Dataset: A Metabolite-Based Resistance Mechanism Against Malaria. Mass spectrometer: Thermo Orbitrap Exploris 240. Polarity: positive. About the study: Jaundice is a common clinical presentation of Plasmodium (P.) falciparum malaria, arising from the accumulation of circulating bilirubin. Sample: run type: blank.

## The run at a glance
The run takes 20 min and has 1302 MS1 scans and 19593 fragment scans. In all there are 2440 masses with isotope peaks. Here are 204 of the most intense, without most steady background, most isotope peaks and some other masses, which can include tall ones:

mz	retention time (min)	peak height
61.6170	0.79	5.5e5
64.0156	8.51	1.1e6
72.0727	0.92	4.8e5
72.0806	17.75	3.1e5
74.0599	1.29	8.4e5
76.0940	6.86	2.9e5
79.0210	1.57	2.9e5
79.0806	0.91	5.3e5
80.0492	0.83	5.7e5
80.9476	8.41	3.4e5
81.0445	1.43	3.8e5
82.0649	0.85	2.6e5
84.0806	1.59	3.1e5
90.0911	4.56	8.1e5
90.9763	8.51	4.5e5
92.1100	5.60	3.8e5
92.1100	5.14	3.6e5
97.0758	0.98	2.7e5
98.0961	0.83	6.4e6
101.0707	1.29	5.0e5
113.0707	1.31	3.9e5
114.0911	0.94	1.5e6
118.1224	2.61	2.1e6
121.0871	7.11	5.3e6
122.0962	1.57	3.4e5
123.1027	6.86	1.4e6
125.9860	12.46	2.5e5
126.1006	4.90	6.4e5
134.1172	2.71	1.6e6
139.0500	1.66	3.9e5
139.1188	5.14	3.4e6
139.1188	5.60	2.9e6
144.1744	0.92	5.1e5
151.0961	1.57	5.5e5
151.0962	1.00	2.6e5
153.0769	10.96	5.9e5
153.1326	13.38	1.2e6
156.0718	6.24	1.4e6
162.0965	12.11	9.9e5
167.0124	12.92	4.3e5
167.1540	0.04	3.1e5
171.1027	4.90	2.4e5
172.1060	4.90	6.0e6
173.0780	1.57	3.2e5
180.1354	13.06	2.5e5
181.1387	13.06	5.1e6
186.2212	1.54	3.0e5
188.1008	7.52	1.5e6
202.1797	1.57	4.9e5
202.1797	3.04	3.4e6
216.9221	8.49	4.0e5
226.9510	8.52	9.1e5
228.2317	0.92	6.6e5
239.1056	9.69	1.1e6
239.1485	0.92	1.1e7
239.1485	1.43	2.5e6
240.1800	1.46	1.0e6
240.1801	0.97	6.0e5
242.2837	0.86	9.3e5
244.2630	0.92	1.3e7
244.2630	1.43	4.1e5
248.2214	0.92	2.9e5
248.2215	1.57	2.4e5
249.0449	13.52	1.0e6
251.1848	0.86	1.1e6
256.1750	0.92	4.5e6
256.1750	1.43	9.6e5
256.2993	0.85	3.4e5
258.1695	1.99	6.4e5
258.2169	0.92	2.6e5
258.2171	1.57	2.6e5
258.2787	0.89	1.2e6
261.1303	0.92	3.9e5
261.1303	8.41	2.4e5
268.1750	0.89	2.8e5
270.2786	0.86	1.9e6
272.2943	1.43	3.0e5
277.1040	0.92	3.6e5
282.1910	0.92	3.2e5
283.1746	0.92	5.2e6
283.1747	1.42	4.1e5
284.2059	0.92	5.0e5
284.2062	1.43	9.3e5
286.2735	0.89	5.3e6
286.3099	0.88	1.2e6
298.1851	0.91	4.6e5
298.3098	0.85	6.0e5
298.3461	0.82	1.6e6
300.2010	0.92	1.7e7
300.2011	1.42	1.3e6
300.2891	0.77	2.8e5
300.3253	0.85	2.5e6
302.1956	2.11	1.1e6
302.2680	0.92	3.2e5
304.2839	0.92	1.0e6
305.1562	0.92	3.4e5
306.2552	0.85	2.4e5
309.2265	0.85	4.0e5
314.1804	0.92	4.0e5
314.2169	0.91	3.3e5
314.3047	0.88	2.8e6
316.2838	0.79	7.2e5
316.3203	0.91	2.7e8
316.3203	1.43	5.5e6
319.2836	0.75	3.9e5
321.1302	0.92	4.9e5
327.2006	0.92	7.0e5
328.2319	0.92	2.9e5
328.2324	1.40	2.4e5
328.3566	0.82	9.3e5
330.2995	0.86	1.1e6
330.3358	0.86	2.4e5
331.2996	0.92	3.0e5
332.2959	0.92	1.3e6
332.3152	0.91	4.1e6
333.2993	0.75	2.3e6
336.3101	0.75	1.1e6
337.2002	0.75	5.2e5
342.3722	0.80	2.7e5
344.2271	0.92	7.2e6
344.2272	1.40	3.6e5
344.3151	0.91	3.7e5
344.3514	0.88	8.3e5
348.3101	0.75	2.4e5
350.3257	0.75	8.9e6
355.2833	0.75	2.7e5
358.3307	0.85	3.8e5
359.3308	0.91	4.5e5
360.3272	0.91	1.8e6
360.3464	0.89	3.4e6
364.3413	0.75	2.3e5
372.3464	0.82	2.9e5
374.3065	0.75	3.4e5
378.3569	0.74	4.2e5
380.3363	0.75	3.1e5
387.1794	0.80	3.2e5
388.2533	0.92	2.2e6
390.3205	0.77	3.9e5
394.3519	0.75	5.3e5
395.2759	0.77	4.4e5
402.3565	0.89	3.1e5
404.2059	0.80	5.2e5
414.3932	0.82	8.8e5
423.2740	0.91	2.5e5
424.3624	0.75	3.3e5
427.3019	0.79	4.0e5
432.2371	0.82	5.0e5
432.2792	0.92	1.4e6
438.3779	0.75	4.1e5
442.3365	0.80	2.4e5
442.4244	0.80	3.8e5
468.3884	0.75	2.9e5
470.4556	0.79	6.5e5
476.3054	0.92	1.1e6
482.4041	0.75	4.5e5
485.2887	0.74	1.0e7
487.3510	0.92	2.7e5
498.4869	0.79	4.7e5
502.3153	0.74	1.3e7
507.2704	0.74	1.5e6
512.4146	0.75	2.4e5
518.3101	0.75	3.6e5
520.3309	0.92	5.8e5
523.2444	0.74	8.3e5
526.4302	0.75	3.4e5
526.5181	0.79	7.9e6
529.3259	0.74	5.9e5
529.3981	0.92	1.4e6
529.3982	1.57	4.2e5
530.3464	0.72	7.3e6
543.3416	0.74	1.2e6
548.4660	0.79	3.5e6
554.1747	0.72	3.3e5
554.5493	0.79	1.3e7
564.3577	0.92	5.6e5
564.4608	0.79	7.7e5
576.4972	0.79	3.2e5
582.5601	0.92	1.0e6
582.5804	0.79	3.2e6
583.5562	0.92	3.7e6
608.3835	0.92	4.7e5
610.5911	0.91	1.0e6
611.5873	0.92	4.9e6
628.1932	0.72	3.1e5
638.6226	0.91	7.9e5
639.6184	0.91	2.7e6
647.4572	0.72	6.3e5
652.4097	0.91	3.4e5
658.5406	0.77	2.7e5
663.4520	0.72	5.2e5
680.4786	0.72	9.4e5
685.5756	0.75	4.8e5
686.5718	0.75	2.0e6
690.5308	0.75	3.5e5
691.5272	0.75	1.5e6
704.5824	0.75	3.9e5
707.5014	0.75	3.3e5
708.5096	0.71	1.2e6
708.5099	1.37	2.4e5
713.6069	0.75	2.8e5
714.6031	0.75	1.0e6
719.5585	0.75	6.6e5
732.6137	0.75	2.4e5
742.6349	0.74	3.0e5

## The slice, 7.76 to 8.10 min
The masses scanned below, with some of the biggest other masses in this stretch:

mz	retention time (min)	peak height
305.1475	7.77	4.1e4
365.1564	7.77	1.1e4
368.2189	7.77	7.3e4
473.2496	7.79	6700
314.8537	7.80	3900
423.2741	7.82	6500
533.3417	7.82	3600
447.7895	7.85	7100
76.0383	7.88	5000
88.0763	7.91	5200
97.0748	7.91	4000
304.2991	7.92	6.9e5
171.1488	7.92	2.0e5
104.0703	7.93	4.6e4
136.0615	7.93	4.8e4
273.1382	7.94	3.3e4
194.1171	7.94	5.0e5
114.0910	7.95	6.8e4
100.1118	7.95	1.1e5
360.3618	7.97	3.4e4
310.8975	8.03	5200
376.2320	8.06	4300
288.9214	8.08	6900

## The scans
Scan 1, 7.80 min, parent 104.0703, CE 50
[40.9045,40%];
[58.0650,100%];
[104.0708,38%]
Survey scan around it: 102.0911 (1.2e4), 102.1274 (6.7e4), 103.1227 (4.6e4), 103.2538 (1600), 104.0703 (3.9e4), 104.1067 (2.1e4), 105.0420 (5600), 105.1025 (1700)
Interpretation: The ion is C4H10NO2+.

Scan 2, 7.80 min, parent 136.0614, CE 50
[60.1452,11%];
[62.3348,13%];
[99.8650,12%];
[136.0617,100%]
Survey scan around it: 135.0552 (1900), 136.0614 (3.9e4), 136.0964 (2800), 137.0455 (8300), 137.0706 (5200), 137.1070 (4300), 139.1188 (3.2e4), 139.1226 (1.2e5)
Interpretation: The ion is C5H6N5+. A better scan would help confirm this.

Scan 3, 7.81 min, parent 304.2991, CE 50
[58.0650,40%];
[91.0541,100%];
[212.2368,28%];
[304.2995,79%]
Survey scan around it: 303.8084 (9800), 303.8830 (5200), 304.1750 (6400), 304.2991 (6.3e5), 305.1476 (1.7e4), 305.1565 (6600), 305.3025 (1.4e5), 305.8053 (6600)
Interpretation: Fragments: 212.2368 C14H30N+, 91.0541 C7H7+, 58.0650 C3H8N+. The ion is C21H38N+. Class: Benzene and substituted derivatives.

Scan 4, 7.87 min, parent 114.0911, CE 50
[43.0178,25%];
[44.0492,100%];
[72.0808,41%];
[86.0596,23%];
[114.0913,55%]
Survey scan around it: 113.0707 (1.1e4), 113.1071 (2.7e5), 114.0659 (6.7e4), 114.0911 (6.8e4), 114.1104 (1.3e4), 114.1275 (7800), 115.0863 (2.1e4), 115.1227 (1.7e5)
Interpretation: Assigned ions: 72.0808 C4H10N+, 44.0492 C2H6N+, 43.0178 C2H3O+. The ion is C6H12NO+.

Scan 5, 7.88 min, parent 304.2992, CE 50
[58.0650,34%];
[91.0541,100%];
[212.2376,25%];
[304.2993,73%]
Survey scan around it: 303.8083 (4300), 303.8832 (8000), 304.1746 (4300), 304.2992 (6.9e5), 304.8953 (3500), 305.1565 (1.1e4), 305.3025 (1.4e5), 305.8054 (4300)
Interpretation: Peaks explained: 212.2376 C14H30N+, 91.0541 C7H7+, 58.0650 C3H8N+. The ion is C21H38N+. Class: Benzene and substituted derivatives.

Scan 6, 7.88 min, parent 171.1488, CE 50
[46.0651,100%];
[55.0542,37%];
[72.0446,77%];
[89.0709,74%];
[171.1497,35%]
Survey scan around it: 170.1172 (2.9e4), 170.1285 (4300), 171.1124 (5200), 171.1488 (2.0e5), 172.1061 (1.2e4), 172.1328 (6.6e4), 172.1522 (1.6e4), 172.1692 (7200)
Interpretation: Assigned ions: 89.0709 C3H9N2O+, 72.0446 C3H6NO+, 46.0651 C2H8N+. Best structure, with high confidence: 3-Cyclohexyl-1,1-dimethylurea, CN(C)C(=O)NC1CCCCC1 (C9H18N2O, [M+H]+). Class: Organic carbonic acids and derivatives.
Ranked candidates for C9H18N2O [M+H]+:
- 3-Cyclohexyl-1,1-dimethylurea, CN(C)C(=O)NC1CCCCC1 (0.92)
- other (0.08)

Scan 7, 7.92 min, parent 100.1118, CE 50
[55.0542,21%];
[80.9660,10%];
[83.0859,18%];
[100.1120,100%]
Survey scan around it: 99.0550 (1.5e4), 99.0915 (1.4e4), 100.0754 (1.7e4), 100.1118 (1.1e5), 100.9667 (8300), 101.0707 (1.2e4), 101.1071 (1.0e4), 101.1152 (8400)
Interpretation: Fragments: 83.0859 C6H11+, 55.0542 C4H7+. The ion is C6H14N+.

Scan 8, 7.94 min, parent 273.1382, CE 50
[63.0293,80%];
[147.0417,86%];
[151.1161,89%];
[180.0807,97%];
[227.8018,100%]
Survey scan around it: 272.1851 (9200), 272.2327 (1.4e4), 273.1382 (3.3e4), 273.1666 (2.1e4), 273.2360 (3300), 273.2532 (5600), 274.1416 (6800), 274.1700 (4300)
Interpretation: Tentative composition C19H17N2+. A better scan would help confirm this. Much of the strong signal is not assigned to this ion.

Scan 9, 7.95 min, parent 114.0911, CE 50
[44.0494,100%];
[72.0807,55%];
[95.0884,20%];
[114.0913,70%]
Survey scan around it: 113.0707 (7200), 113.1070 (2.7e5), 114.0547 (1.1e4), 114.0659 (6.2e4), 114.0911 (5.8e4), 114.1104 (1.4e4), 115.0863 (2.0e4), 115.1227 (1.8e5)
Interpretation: Fragment formulas: 72.0807 C4H10N+, 44.0494 C2H6N+. The ion is C6H12NO+.
Ranked candidates for C6H11NO [M+H]+:
- 1-(2,3-dimethylaziridin-1-yl)ethanone, CC(=O)N1C(C)C1C (0.09)
- 1-(2,2-dimethylaziridin-1-yl)ethanone, CC(=O)N1CC1(C)C (0.05)
- N-acetylpyrrolidine, CC(=O)N1CCCC1 (0.05)
- other (0.81)

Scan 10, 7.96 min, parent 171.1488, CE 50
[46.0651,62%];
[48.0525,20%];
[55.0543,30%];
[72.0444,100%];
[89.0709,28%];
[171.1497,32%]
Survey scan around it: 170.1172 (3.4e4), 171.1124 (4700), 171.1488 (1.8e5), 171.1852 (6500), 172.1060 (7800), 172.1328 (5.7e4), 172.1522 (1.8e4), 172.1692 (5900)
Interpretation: Peaks explained: 89.0709 C3H9N2O+, 72.0444 C3H6NO+, 55.0543 C4H7+, 46.0651 C2H8N+. Ion C9H19N2O+, likely [M+H]+ of C9H18N2O; structure open. Class: Organic carbonic acids and derivatives.
Ranked candidates for C9H18N2O [M+H]+:
- 3-Cyclohexyl-1,1-dimethylurea, CN(C)C(=O)NC1CCCCC1 (0.31)
- other (0.69)

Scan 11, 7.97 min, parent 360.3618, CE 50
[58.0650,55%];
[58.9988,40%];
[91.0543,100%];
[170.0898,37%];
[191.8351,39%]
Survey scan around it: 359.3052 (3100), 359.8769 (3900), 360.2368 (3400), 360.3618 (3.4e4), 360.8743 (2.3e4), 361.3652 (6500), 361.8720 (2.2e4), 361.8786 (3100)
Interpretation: Assigned product ions: 91.0543 C7H7+, 58.0650 C3H8N+. The ion is C25H46N+. Class: Benzene and substituted derivatives.

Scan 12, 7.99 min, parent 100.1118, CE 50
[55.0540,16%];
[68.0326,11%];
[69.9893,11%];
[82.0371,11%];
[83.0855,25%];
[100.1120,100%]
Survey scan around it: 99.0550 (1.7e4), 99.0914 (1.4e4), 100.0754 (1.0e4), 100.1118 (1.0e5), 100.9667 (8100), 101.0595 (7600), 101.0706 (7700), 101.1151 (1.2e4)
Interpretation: Peaks explained: 83.0855 C6H11+, 55.0540 C4H7+. The ion is C6H14N+.

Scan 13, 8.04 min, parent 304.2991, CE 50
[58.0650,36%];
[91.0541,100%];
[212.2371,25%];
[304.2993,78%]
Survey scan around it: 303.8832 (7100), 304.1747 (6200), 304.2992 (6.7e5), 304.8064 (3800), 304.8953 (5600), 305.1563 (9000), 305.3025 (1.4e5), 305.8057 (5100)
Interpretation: Fragments: 212.2371 C14H30N+, 91.0541 C7H7+, 58.0650 C3H8N+. Benzododecinium, CCCCCCCCCCCC[N+](C)(C)Cc1ccccc1 or a close isomer (C21H38N, [M]+). Class: Benzene and substituted derivatives.

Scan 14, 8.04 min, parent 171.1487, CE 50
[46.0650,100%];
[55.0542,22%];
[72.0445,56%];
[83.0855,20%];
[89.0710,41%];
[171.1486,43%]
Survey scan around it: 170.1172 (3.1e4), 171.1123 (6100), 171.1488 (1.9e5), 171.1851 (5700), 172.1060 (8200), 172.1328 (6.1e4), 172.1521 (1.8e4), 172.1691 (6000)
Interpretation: Fragment formulas: 89.0710 C3H9N2O+, 72.0445 C3H6NO+, 46.0650 C2H8N+. Best structure, with high confidence: 3-Cyclohexyl-1,1-dimethylurea, CN(C)C(=O)NC1CCCCC1 (C9H18N2O, [M+H]+). Class: Organic carbonic acids and derivatives.
Ranked candidates for C9H18N2O [M+H]+:
- 3-Cyclohexyl-1,1-dimethylurea, CN(C)C(=O)NC1CCCCC1 (0.92)
- other (0.08)

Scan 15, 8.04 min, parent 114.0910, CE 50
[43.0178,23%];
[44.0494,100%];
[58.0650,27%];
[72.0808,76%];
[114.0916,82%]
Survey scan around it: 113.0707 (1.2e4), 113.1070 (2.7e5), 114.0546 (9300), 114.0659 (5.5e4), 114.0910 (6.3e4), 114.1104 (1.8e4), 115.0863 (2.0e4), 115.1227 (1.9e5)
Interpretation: Assigned ions: 72.0808 C4H10N+, 58.0650 C3H8N+, 44.0494 C2H6N+. Tentative composition C6H12NO+. The spectrum may be mixed.

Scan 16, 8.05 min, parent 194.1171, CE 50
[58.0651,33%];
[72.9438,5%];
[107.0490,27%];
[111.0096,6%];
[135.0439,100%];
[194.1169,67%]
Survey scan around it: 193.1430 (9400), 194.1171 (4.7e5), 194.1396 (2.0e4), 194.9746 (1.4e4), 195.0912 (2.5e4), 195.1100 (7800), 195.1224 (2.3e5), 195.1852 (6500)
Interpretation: Precursor loses C3H9N to 135.0439.

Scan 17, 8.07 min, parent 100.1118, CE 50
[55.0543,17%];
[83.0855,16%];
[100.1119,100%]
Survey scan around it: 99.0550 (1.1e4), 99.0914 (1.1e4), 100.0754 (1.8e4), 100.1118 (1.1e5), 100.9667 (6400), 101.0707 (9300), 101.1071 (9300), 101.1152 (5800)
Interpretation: Fragment formulas: 83.0855 C6H11+, 55.0543 C4H7+. The ion is C6H14N+.

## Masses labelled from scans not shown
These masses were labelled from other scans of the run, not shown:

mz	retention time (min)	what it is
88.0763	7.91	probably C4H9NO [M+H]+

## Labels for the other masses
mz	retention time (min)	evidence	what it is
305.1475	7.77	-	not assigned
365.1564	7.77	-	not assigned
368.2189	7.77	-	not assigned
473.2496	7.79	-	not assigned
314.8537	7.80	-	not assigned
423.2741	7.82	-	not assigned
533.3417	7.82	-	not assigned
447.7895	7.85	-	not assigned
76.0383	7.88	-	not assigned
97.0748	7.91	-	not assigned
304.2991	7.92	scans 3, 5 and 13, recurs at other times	Benzododecinium or an isomer, C21H38N [M]+, usually a lab contaminant (perhaps background, or a peak's tail)
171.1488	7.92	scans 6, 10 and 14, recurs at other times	3-Cyclohexyl-1,1-dimethylurea, C9H18N2O [M+H]+ (perhaps background, or a peak's tail)
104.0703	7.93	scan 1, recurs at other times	C4H10NO2+ (perhaps background, or a peak's tail)
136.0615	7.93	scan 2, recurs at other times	probably C5H6N5+ (perhaps background, or a peak's tail)
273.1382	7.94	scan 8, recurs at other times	tentatively C19H17N2+ (the spectrum may be mixed) (perhaps background, or a peak's tail)
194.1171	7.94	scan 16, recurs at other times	not assigned (perhaps background, or a peak's tail)
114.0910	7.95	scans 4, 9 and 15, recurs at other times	C6H12NO+ (perhaps background, or a peak's tail)
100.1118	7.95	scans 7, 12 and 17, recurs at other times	C6H14N+ (perhaps background, or a peak's tail)
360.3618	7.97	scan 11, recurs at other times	C25H46N+ (perhaps background, or a peak's tail)
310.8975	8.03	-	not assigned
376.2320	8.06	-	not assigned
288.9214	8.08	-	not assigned